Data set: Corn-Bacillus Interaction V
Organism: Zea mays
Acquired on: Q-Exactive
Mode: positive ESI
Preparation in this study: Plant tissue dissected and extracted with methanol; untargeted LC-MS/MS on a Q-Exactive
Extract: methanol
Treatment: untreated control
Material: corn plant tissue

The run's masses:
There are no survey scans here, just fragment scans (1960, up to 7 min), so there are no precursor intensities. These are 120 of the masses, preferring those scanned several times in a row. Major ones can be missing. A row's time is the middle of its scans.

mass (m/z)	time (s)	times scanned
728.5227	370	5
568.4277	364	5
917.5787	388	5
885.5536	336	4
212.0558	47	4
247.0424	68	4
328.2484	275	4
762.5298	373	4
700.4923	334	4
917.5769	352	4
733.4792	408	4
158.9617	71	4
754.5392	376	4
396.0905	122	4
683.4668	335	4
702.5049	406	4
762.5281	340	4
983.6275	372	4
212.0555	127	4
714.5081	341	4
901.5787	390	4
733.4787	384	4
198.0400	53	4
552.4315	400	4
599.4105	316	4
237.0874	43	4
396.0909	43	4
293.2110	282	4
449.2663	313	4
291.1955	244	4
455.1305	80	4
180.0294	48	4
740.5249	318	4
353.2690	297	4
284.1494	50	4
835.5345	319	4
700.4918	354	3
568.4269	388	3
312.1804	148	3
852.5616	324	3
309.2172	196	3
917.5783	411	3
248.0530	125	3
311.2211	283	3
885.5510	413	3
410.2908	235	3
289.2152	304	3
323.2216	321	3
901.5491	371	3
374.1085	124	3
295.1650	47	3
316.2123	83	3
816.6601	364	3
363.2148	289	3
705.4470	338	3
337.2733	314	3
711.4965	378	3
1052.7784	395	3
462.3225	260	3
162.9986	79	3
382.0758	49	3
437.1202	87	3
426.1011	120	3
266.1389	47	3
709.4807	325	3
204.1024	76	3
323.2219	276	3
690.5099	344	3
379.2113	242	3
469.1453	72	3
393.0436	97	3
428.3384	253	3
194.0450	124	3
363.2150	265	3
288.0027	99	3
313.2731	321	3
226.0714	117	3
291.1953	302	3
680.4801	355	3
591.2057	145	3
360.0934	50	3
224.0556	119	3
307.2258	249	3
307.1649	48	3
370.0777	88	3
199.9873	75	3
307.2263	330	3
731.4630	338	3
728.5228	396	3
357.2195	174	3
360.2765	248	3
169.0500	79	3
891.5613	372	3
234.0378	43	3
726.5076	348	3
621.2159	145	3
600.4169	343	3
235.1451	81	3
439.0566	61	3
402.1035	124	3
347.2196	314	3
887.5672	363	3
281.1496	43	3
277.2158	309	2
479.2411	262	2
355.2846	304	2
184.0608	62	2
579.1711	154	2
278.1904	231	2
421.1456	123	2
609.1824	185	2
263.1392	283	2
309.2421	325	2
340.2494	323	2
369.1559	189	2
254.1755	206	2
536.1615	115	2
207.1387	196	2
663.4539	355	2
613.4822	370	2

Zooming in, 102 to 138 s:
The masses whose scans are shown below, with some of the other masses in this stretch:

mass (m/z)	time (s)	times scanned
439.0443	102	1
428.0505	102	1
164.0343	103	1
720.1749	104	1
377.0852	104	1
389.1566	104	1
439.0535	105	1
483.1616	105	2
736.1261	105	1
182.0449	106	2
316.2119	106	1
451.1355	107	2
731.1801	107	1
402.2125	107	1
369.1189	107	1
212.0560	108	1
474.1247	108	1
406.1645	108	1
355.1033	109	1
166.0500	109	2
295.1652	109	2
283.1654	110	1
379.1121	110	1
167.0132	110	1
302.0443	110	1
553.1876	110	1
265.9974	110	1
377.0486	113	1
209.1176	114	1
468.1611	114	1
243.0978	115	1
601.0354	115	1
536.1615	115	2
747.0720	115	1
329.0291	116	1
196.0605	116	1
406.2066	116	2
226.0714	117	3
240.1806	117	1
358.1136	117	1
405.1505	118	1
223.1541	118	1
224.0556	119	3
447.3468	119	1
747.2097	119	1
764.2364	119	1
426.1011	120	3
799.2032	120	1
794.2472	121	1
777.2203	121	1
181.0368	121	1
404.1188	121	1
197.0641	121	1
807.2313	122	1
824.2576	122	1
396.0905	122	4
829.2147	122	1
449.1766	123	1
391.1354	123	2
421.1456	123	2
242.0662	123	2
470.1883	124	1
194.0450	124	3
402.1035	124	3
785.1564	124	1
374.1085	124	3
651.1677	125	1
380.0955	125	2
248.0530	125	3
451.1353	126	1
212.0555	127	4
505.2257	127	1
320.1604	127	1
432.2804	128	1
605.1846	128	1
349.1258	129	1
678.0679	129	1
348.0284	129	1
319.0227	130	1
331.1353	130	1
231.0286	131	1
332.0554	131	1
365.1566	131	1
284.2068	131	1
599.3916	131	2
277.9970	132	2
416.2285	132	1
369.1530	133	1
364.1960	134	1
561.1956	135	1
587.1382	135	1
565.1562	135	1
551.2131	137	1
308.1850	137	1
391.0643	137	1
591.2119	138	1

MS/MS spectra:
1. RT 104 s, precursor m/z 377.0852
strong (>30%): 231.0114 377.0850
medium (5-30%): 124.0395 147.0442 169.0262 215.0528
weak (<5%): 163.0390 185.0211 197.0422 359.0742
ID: Tentatively Chlorogenic Acid, O=C(C=Cc1ccc(O)c(O)c1)OC1CC(O)(C(=O)O)CC(O)C1O (C16H18O9, [M+Na]+). Likely class: Organooxygen compounds.
Possible structures for C16H18O9 [M+Na]+ (probability):
  Chlorogenic Acid, O=C(C=Cc1ccc(O)c(O)c1)OC1CC(O)(C(=O)O)CC(O)C1O, p=0.60
  Cryptochlorogenic acid, O=C(C=Cc1ccc(O)c(O)c1)OC1C(O)CC(O)(C(=O)O)CC1O, p=0.09
  1-Caffeoylquinic acid, O=C(C=Cc1ccc(O)c(O)c1)OC1(C(=O)O)CC(O)C(O)C(O)C1, p=0.03
  something else, p=0.28
Fragment ions:
  m/z 377.0850 precursor
  m/z 359.0742 C16H16NaO8+ (loss of H2O)
  m/z 231.0114 C6H8NaO8+
  m/z 215.0528 C7H12NaO6+
  m/z 197.0422 C7H10NaO5+
  m/z 185.0211 C9H6NaO3+
  m/z 169.0262 C9H6NaO2+
  m/z 163.0390 C9H7O3+
  m/z 147.0442 C9H7O2+

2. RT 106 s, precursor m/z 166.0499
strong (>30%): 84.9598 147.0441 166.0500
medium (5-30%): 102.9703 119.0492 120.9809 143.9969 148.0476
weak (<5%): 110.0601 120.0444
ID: Composition C8H8NO3+; not identified further. Much of the strong signal is not assigned to this ion.

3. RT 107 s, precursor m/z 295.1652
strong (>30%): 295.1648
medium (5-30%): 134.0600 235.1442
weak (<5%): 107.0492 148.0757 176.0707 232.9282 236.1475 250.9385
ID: [M+H]+ of C15H22N2O4; a weak lead is H-Tyr-Leu-OH, CC(C)CC(NC(=O)C(N)Cc1ccc(O)cc1)C(=O)O or something close to it. Likely class: Carboxylic acids and derivatives. A better scan would help confirm this.
Possible structures for C15H22N2O4 [M+H]+ (probability):
  H-Tyr-Leu-OH, CC(C)CC(NC(=O)C(N)Cc1ccc(O)cc1)C(=O)O, p=0.05
  H-Tyr-Ile-OH, CCC(C)C(NC(=O)C(N)Cc1ccc(O)cc1)C(=O)O, p=0.05
  CCCCC(NC(=O)C(N)Cc1ccc(O)cc1)C(=O)O, p=0.03
  something else, p=0.87
Fragment ions:
  m/z 295.1648 precursor
  m/z 235.1442 C13H19N2O2+ (loss of C2H4O2)
  m/z 176.0707 C10H10NO2+
  m/z 148.0757 C9H10NO+
  m/z 134.0600 C8H8NO+
  m/z 107.0492 C7H7O+

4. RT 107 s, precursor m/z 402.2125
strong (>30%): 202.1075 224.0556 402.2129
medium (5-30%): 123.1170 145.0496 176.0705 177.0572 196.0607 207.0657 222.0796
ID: C19H32NO8+; most likely C19H31NO8 as [M+H]+. No structure assigned. Likely class: Carboxylic acids and derivatives. A better scan would help confirm this.
Possible structures for C19H31NO8 [M+H]+ (probability):
  CC1(C)CC(OC(=O)CCC(=O)O)CC(C)(C)N1CCOC(=O)CCC(=O)O (in silico), p=0.18
  something else, p=0.82
Fragment ions:
  m/z 402.2129 precursor
  m/z 207.0657 C11H11O4+
  m/z 202.1075 C9H16NO4+
  m/z 196.0607 C9H10NO4+
  m/z 177.0572 C13H7N+•
  m/z 176.0705 C10H10NO2+
  m/z 145.0496 C6H9O4+
  m/z 123.1170 C9H15+

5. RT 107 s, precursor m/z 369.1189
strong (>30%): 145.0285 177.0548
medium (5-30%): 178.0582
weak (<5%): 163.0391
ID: Tentatively 3-O-Feruloylquinic acid, COc1cc(C=CC(=O)OC2CC(O)(C(=O)O)CC(O)C2O)ccc1O (C17H20O9, [M+H]+). Likely class: Organooxygen compounds.
Possible structures for C17H20O9 [M+H]+ (probability):
  3-O-Feruloylquinic acid, COc1cc(C=CC(=O)OC2CC(O)(C(=O)O)CC(O)C2O)ccc1O, p=0.68
  COc1ccc(C=CC(=O)OC2CC(O)(C(=O)O)CC(O)C2O)cc1O, p=0.08
  4-Feruloylquinic acid, COc1cc(C=CC(=O)OC2C(O)CC(O)(C(=O)O)CC2O)ccc1O, p=0.04
  something else, p=0.20
Fragment ions:
  m/z 177.0548 C10H9O3+
  m/z 163.0391 C9H7O3+
  m/z 145.0285 C9H5O2+

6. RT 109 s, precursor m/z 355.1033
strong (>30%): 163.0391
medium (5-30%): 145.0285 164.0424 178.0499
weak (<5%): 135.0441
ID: Elutes with scan 1, and together they fit one molecule, C16H18O9, as [M+Na]+ there and [M+H]+ here. That would make the ion C16H19O9+.
Fragment ions:
  m/z 163.0391 C9H7O3+
  m/z 145.0285 C9H5O2+
  m/z 135.0441 C8H7O2+

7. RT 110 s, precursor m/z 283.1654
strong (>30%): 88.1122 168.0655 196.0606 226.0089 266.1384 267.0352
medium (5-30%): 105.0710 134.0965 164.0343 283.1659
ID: Ion formula probably C14H23N2O4+.
Fragment ions:
  m/z 283.1659 precursor
  m/z 266.1384 C14H20NO4+ (loss of NH3)
  m/z 196.0606 C9H10NO4+ (loss of C5H13N)
  m/z 168.0655 C8H10NO3+
  m/z 134.0965 C9H12N+
  m/z 88.1122 C5H14N+

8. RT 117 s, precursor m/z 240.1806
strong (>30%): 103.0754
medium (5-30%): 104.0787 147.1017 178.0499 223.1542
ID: Tetraglyme, COCCOCCOCCOCCOC; C10H22O5, [M+NH4]+. No standard was run. Likely class: Organooxygen compounds.
Possible structures for C10H22O5 [M+NH4]+ (probability):
  Tetraglyme, COCCOCCOCCOCCOC, p=0.95
  something else, p=0.05
Fragment ions:
  m/z 223.1542 C10H23O5+ (loss of NH3)
  m/z 147.1017 C7H15O3+ from *CCOCCOCCOC
  m/z 103.0754 C5H11O2+ from *CCOCCOC

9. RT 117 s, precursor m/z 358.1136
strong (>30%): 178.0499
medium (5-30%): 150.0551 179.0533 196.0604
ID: [M+H]+ of C15H19NO9; probably HMBOA + O-Hex, COc1ccc2c(c1)OC(OC1OC(CO)C(O)C(O)C1O)C(=O)N2 or a near isomer.
Fragment ions:
  m/z 196.0604 C9H10NO4+
  m/z 178.0499 C9H8NO3+
  m/z 150.0551 C8H8NO2+

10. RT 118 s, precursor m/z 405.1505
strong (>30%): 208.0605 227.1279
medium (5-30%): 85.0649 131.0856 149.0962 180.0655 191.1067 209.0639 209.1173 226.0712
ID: Ion formula probably C16H25N2O10+.
Possible structures for C16H21NO10 [M+NH4]+ (probability):
  COc1ccc2c(c1OC)OC(OC1OC(CO)C(O)C(O)C1O)C(=O)N2, p=0.38
  CON1C(=O)C(OC2OC(CO)C(O)C(O)C2O)Oc2cc(CO)ccc21, p=0.05
  something else, p=0.57
Fragment ions:
  m/z 227.1279 C12H19O4+
  m/z 226.0712 C10H12NO5+
  m/z 209.1173 C12H17O3+
  m/z 208.0605 C10H10NO4+
  m/z 191.1067 C12H15O2+
  m/z 180.0655 C9H10NO3+
  m/z 149.0962 C10H13O+
  m/z 131.0856 C10H11+
  m/z 85.0649 C5H9O+

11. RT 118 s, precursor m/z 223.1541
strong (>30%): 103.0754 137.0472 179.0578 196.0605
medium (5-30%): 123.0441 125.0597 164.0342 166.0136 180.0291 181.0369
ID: Comes out with scan 8, and the two masses fit one molecule, C10H22O5, as [M+NH4]+ there and [M+H]+ here. That would make the ion C10H23O5+.

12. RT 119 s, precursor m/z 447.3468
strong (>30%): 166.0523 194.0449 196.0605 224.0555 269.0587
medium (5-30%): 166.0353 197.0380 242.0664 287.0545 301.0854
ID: Ion formula probably C28H47O4+. A better scan would help confirm this. Much of the strong signal is not assigned to this ion.

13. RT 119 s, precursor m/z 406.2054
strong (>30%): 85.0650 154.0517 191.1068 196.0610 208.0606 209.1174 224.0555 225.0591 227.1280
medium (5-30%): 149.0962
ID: Composition C18H32NO9+; not identified further. Likely class: Fatty Acyls.
Fragment ions:
  m/z 227.1280 C12H19O4+
  m/z 209.1174 C12H17O3+
  m/z 208.0606 C10H10NO4+
  m/z 196.0610 C9H10NO4+
  m/z 191.1068 C12H15O2+
  m/z 149.0962 C10H13O+
  m/z 85.0650 C5H9O+

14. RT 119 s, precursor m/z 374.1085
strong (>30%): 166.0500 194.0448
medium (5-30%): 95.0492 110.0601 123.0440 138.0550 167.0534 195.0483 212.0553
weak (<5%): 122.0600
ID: Level 3: C15H19NO10 | [M+H]+ | DIMBOA + O-Hex or isomer | COc1ccc2c(c1)OC(OC1OC(CO)C(O)C(O)C1O)C(=O)N2O. (Organooxygen compounds).
Fragment ions:
  m/z 212.0553 C9H10NO5+
  m/z 194.0448 C9H8NO4+
  m/z 166.0500 C8H8NO3+
  m/z 138.0550 C7H8NO2+
  m/z 122.0600 C7H8NO+
  m/z 110.0601 C6H8NO+
  m/z 95.0492 C6H7O+

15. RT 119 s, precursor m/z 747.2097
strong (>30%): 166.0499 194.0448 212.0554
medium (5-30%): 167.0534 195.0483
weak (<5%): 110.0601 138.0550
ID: Ion formula probably C30H39N2O20+. Likely class: Organooxygen compounds.
Fragment ions:
  m/z 212.0554 C9H10NO5+
  m/z 194.0448 C9H8NO4+
  m/z 166.0499 C8H8NO3+
  m/z 138.0550 C7H8NO2+
  m/z 110.0601 C6H8NO+

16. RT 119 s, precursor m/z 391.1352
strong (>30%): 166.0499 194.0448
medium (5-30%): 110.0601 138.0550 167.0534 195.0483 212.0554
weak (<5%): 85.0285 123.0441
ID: Comes out with scan 14, and the two masses fit one molecule, C15H19NO10, as [M+H]+ there and [M+NH4]+ here. DIMBOA + O-Hex, COc1ccc2c(c1)OC(OC1OC(CO)C(O)C(O)C1O)C(=O)N2O or a close isomer (C15H19NO10, [M+NH4]+). Likely class: Organooxygen compounds.
Fragment ions:
  m/z 212.0554 C9H10NO5+
  m/z 194.0448 C9H8NO4+
  m/z 166.0499 C8H8NO3+
  m/z 138.0550 C7H8NO2+
  m/z 123.0441 C7H7O2+
  m/z 110.0601 C6H8NO+
  m/z 85.0285 C4H5O2+

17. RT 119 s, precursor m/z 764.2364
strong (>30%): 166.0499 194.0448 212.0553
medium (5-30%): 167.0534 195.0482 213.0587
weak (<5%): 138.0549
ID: Appears at about the same time as scan 16, and the two masses fit one molecule, C15H19NO10, as [M+NH4]+ there and [2M+NH4]+ here. So this ion is probably C30H42N3O20+.
Fragment ions:
  m/z 212.0553 C9H10NO5+
  m/z 194.0448 C9H8NO4+
  m/z 166.0499 C8H8NO3+
  m/z 138.0549 C7H8NO2+

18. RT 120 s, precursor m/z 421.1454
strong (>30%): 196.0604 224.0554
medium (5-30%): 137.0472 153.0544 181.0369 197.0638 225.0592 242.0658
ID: [M+NH4]+ of C16H21NO11; probably COc1ccc2c(c1OC)OC(OC1OC(CO)C(O)C(O)C1O)C(=O)N2O or a near isomer. Likely class: Organooxygen compounds.
Fragment ions:
  m/z 242.0658 C10H12NO6+
  m/z 224.0554 C10H10NO5+
  m/z 196.0604 C9H10NO4+
  m/z 181.0369 C8H7NO4+•
  m/z 153.0544 C8H9O3+

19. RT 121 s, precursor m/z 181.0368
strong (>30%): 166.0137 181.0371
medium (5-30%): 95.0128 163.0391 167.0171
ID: Probably not a sample metabolite as such: calcium adduct ion, CaC2H11N3O4+.

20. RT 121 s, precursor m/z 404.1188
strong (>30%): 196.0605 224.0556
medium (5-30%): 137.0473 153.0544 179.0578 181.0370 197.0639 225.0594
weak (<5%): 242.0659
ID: Comes out with scan 18, and together they fit one molecule, C16H21NO11, as [M+NH4]+ there and [M+H]+ here. [M+H]+ of C16H21NO11; a weak lead is COc1ccc2c(c1OC)OC(OC1OC(CO)C(O)C(O)C1O)C(=O)N2O or something close to it. Likely class: Organooxygen compounds.
Fragment ions:
  m/z 242.0659 C10H12NO6+
  m/z 224.0556 C10H10NO5+
  m/z 196.0605 C9H10NO4+
  m/z 181.0370 C8H7NO4+•
  m/z 153.0544 C8H9O3+
  m/z 137.0473 C7H7NO2+•

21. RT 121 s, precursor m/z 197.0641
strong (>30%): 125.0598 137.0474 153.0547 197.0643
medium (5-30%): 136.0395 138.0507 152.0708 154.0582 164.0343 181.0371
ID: C9H10NO4+; most likely C9H9NO4 as [M+H]+. No structure assigned. The selected precursor is its M+1 isotope peak.

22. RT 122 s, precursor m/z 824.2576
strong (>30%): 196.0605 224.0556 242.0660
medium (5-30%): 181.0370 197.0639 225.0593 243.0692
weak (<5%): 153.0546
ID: Comes out with scan 18, and together they fit one molecule, C16H21NO11, as [M+NH4]+ there and [2M+NH4]+ here. That would make the ion C32H46N3O22+.
Fragment ions:
  m/z 242.0660 C10H12NO6+
  m/z 224.0556 C10H10NO5+
  m/z 196.0605 C9H10NO4+
  m/z 181.0370 C8H7NO4+•
  m/z 153.0546 C8H9O3+

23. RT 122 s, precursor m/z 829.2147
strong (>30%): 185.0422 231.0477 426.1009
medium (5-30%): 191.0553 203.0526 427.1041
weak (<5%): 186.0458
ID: Elutes with scan 18, and together they fit one molecule, C16H21NO11, as [M+NH4]+ there and [2M+Na]+ here. So this ion is probably C32H42N2NaO22+.
Fragment ions:
  m/z 426.1009 C16H21NNaO11+
  m/z 231.0477 C7H12NaO7+
  m/z 203.0526 C6H12NaO6+
  m/z 191.0553 C7H11O6+
  m/z 185.0422 C6H10NaO5+

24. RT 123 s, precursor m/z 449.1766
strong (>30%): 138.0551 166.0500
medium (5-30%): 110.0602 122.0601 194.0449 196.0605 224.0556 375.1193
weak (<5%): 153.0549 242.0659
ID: C18H29N2O11+; most likely C18H25NO11 as [M+NH4]+. No structure assigned. A better scan would help confirm this.
Fragment ions:
  m/z 242.0659 C10H12NO6+
  m/z 224.0556 C10H10NO5+
  m/z 196.0605 C9H10NO4+
  m/z 194.0449 C9H8NO4+
  m/z 166.0500 C8H8NO3+
  m/z 153.0549 C8H9O3+
  m/z 138.0551 C7H8NO2+
  m/z 122.0601 C7H8NO+
  m/z 110.0602 C6H8NO+

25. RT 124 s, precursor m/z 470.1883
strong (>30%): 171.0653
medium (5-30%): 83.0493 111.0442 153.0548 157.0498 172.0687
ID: C18H32NO13+; most likely C18H28O13 as [M+NH4]+. No structure assigned.
Fragment ions:
  m/z 171.0653 C8H11O4+
  m/z 157.0498 C7H9O4+
  m/z 153.0548 C8H9O3+
  m/z 111.0442 C6H7O2+
  m/z 83.0493 C5H7O+

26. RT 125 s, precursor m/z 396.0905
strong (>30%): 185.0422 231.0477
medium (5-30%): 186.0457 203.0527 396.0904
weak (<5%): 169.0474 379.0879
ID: Appears at about the same time as scan 16, and together they fit one molecule, C15H19NO10, as [M+NH4]+ there and [M+Na]+ here. [M+Na]+ of C15H19NO10; probably DIMBOA + O-Hex, COc1ccc2c(c1)OC(OC1OC(CO)C(O)C(O)C1O)C(=O)N2O or a near isomer.
Fragment ions:
  m/z 396.0904 precursor
  m/z 231.0477 C7H12NaO7+
  m/z 203.0527 C6H12NaO6+
  m/z 185.0422 C6H10NaO5+
  m/z 169.0474 C6H10NaO4+

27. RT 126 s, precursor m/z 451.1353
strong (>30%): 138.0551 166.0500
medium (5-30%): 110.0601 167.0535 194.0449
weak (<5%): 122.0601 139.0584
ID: Ion formula probably C20H23N2O10+.
Fragment ions:
  m/z 194.0449 C9H8NO4+
  m/z 166.0500 C8H8NO3+
  m/z 138.0551 C7H8NO2+
  m/z 122.0601 C7H8NO+
  m/z 110.0601 C6H8NO+

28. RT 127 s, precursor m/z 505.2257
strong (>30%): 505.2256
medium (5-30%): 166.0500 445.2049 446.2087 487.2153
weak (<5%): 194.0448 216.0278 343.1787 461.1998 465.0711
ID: Losses from the precursor: H2O to 487.2153, C2H4O2 to 445.2049. Candidate ion formulas, none certain: C25H31F2N4O5+, score 0.16. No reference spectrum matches.

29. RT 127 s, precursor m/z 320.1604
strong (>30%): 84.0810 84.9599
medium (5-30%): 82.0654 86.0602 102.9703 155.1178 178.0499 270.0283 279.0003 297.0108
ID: By mass alone: 86.0602 C4H8NO+, 84.0810 C5H10N+, 82.0654 C5H8N+. Formula: undetermined. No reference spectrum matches.

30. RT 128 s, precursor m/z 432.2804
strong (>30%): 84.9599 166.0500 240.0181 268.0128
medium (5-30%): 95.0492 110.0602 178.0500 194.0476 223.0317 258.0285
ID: Ion formula probably C18H42NO10+.

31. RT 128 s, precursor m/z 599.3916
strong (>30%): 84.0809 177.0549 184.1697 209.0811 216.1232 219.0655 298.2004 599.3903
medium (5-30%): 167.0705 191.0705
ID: By mass alone: 84.0809 C5H10N+. Formula: undetermined. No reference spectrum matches.

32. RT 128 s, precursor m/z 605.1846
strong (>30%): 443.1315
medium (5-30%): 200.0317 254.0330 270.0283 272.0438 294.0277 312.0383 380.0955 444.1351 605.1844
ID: C27H34NaO14+; most likely C27H34O14 as [M+Na]+. No structure assigned.
Fragment ions:
  m/z 605.1844 precursor
  m/z 443.1315 C21H24NaO9+
  m/z 380.0955 C14H20O12+•

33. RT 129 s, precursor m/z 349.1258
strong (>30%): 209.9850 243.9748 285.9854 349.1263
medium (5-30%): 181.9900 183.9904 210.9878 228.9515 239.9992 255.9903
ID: Ion formula probably C16H22NaO7+. Another ion of the same compound would help confirm this. Much of the strong signal is not assigned to this ion.

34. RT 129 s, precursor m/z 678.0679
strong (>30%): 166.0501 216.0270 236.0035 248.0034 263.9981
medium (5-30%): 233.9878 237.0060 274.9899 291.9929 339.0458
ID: Formula: undetermined. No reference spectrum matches.

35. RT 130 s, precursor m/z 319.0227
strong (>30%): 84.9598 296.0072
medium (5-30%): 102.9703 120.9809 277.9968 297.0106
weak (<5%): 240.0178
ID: Probably not a sample metabolite as such: calcium adduct ion, CaC12H11N2O6+.

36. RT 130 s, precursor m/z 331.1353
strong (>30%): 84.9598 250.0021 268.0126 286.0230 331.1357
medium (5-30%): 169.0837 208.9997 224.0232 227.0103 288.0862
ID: Ion formula probably C13H24NaO8+. A better scan would help confirm this. Much of the strong signal is not assigned to this ion.

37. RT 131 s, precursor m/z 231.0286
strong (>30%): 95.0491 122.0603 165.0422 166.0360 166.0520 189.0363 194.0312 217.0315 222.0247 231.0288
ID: Formula: undetermined. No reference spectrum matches.

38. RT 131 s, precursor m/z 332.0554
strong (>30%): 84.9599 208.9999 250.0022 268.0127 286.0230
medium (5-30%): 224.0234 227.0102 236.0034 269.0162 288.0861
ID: Reads as metal adduct ion.

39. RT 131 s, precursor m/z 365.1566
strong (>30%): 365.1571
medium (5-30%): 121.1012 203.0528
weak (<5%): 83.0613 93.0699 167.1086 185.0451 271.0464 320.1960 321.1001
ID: C17H26NaO7+; most likely C17H26O7 as [M+Na]+. No structure assigned. A better scan would help confirm this.
Possible structures for C17H26O7 [M+Na]+ (probability):
  CC(C)(CCc1ccc(O)cc1)OC1OC(CO)C(O)C(O)C1O, p=0.22
  Jasmolone glucoside, CCC=CCC1=C(C)C(OC2OC(CO)C(O)C(O)C2O)CC1=O, p=0.03
  something else, p=0.75
Fragment ions:
  m/z 365.1571 precursor
  m/z 203.0528 C6H12NaO6+
  m/z 185.0451 C8H9O5+
  m/z 93.0699 C7H9+

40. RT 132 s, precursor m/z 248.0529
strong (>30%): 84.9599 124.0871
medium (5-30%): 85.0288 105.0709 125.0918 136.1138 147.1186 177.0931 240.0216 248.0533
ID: Ion formula probably C10H11NNaO5+. A better scan would help confirm this. Much of the strong signal is not assigned to this ion.

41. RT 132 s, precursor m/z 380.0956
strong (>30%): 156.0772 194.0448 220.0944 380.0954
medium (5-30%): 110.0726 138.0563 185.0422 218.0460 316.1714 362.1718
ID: C15H19NNaO9+; most likely C15H19NO9 as [M+Na]+. No structure assigned. A better scan would help confirm this.
Possible structures for C15H19NO9 [M+Na]+ (probability):
  CON1C(=O)C(OC2OC(CO)C(O)C(O)C2O)Oc2ccccc21, p=0.32
  something else, p=0.68
Fragment ions:
  m/z 380.0954 precursor
  m/z 220.0944 C10H15NNaO3+
  m/z 218.0460 C11H8NO4+
  m/z 194.0448 C9H8NO4+
  m/z 185.0422 C6H10NaO5+

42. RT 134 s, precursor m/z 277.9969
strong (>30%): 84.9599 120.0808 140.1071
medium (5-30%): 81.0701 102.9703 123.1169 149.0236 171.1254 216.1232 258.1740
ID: Formula: undetermined. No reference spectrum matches.

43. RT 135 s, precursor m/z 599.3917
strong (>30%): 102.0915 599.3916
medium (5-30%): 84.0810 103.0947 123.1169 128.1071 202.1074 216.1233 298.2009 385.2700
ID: By mass alone: 128.1071 C7H14NO+, 123.1169 C9H15+, 102.0915 C5H12NO+, 84.0810 C5H10N+. Formula: undetermined. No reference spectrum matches.

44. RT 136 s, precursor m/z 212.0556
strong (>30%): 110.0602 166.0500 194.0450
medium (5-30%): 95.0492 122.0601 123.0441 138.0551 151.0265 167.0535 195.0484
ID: [M+H]+ of C9H9NO5, probably DIMBOA, COc1ccc2c(c1)OC(O)C(=O)N2O. Likely class: Benzoxazines.
Possible structures for C9H9NO5 [M+H]+ (probability):
  DIMBOA, COc1ccc2c(c1)OC(O)C(=O)N2O, p=0.79
  something else, p=0.21
Fragment ions:
  m/z 194.0450 C9H8NO4+ (loss of H2O)
  m/z 166.0500 C8H8NO3+ (loss of CH2O2)
  m/z 138.0551 C7H8NO2+ (loss of C2H2O3)
  m/z 123.0441 C7H7O2+ (loss of C2H3NO3)
  m/z 122.0601 C7H8NO+ (loss of C2H2O4)
  m/z 110.0602 C6H8NO+
  m/z 95.0492 C6H7O+

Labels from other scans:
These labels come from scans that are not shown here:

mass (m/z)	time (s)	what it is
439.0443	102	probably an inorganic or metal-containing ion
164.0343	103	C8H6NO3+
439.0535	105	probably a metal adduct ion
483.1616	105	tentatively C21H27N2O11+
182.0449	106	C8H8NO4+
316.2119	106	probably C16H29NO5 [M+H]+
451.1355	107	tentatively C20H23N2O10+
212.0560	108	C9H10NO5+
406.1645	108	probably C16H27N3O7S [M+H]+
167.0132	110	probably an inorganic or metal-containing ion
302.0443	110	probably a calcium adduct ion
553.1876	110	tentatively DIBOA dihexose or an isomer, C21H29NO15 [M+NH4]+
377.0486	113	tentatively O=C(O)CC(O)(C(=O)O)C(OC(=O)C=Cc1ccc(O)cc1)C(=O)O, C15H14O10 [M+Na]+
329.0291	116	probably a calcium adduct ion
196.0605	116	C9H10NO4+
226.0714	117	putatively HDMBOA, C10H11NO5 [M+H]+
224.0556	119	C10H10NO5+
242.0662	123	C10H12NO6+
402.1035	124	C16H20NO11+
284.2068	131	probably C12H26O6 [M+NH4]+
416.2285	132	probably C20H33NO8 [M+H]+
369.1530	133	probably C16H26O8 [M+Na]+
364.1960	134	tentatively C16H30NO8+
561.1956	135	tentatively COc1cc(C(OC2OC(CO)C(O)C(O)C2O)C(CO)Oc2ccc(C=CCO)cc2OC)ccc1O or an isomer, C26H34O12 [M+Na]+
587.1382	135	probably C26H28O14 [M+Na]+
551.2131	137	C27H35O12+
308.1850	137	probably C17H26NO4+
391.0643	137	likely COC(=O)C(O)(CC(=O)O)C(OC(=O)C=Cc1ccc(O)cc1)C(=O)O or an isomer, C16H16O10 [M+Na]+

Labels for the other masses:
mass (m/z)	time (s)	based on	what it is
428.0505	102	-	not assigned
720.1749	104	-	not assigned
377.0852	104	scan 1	tentatively Chlorogenic Acid, C16H18O9 [M+Na]+
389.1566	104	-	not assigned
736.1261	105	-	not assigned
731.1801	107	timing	probably [2M+Na]+ of the molecule that gives 377.0852 (tentatively Chlorogenic Acid)
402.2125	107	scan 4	probably C19H31NO8 [M+H]+
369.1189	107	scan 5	tentatively 3-O-Feruloylquinic acid, C17H20O9 [M+H]+
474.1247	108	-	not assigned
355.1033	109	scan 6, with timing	probably [M+H]+ of the molecule that gives 377.0852 (tentatively Chlorogenic Acid)
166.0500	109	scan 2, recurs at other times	probably C8H8NO3+ (the spectrum may be mixed) (perhaps background, or a peak's tail)
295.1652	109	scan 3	tentatively H-Tyr-Leu-OH or an isomer, C15H22N2O4 [M+H]+
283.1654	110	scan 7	tentatively C14H23N2O4+
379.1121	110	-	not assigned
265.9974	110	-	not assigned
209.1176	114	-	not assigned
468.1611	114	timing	probably [2M+NH4]+ of the molecule that gives 226.0714 (putatively HDMBOA)
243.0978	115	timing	probably [M+NH4]+ of the molecule that gives 226.0714 (putatively HDMBOA)
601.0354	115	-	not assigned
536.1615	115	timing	probably [M+H]+ of the molecule that gives 553.1876 (tentatively DIBOA dihexose or an isomer)
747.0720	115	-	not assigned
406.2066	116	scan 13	C18H32NO9+
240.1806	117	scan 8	Tetraglyme, C10H22O5 [M+NH4]+, usually a lab contaminant
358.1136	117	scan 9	likely HMBOA + O-Hex or an isomer, C15H19NO9 [M+H]+
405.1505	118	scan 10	tentatively C16H25N2O10+
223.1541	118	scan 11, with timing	probably [M+H]+ of the molecule that gives 240.1806 (Tetraglyme), usually a lab contaminant
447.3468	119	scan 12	tentatively C28H47O4+ (the spectrum may be mixed)
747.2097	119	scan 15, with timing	probably [2M+H]+ of the molecule that gives 391.1354 (DIMBOA + O-Hex or an isomer)
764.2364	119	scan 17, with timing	probably [2M+NH4]+ of the molecule that gives 391.1354 (DIMBOA + O-Hex or an isomer)
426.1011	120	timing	probably [M+Na]+ of the molecule that gives 421.1456 (C16H21NO11)
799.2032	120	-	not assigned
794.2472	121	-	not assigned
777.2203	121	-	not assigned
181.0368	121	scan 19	probably a calcium adduct ion
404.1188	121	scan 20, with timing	probably [M+H]+ of the molecule that gives 421.1456 (C16H21NO11)
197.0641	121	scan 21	perhaps an isotope peak of C9H10NO4+
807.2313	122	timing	probably [2M+H]+ of the molecule that gives 421.1456 (C16H21NO11)
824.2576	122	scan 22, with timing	probably [2M+NH4]+ of the molecule that gives 421.1456 (C16H21NO11)
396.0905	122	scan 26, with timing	probably [M+Na]+ of the molecule that gives 391.1354 (DIMBOA + O-Hex or an isomer)
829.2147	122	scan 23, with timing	probably [2M+Na]+ of the molecule that gives 421.1456 (C16H21NO11)
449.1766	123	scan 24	probably C18H25NO11 [M+NH4]+
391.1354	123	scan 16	DIMBOA + O-Hex or an isomer, C15H19NO10 [M+NH4]+
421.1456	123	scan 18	likely COc1ccc2c(c1OC)OC(OC1OC(CO)C(O)C(O)C1O)C(=O)N2O or an isomer, C16H21NO11 [M+NH4]+
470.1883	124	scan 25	probably C18H28O13 [M+NH4]+
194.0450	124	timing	probably [M+H-H2O]+ of the molecule that gives 212.0555 (likely DIMBOA)
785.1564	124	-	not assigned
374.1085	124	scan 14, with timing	probably [M+H]+ of the molecule that gives 391.1354 (DIMBOA + O-Hex or an isomer)
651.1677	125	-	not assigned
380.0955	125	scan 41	probably C15H19NO9 [M+Na]+
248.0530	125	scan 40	tentatively C10H11NNaO5+ (the spectrum may be mixed)
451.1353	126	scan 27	tentatively C20H23N2O10+
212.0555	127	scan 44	likely DIMBOA, C9H9NO5 [M+H]+
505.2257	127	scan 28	not assigned
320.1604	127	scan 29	not assigned
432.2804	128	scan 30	tentatively C18H42NO10+
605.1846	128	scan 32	probably C27H34O14 [M+Na]+
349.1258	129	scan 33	tentatively C16H22NaO7+ (the spectrum may be mixed)
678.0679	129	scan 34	not assigned
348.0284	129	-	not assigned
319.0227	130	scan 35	probably a calcium adduct ion
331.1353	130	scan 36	tentatively C13H24NaO8+ (the spectrum may be mixed)
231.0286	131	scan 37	not assigned
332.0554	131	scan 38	probably a metal adduct ion
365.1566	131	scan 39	probably C17H26O7 [M+Na]+
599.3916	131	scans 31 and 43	not assigned
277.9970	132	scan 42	not assigned
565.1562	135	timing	probably [M+H]+ of the molecule that gives 587.1382 (C26H28O14)
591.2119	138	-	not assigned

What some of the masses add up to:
- At 104 s, 3 masses probably come from one molecule, tentatively Chlorogenic Acid (C16H18O9): 377.0852 [M+Na]+, 355.1033 [M+H]+ and 731.1801 [2M+Na]+.
- At 110 s, 2 masses probably come from one molecule, tentatively DIBOA dihexose or an isomer (C21H29NO15): 553.1876 [M+NH4]+ and 536.1615 [M+H]+.
- At 117 s, 3 masses probably come from one molecule, putatively HDMBOA (C10H11NO5): 226.0714 [M+H]+, 243.0978 [M+NH4]+ and 468.1611 [2M+NH4]+.
- At 117 s, 2 masses probably come from one molecule, Tetraglyme (C10H22O5), usually a lab contaminant: 240.1806 [M+NH4]+ and 223.1541 [M+H]+.
- At 123 s, 5 masses probably come from one molecule, DIMBOA + O-Hex or an isomer (C15H19NO10): 391.1354 [M+NH4]+, 374.1085 [M+H]+, 396.0905 [M+Na]+, 747.2097 [2M+H]+ and 764.2364 [2M+NH4]+.
- At 123 s, 6 masses probably come from one molecule, likely COc1ccc2c(c1OC)OC(OC1OC(CO)C(O)C(O)C1O)C(=O)N2O or an isomer (C16H21NO11): 421.1456 [M+NH4]+, 404.1188 [M+H]+, 426.1011 [M+Na]+, 807.2313 [2M+H]+, 829.2147 [2M+Na]+ and 824.2576 [2M+NH4]+.
- At 127 s, 2 masses probably come from one molecule, likely DIMBOA (C9H9NO5): 212.0555 [M+H]+ and 194.0450 [M+H-H2O]+.
- At 135 s, 2 masses probably come from one molecule, C26H28O14: 587.1382 [M+Na]+ and 565.1562 [M+H]+.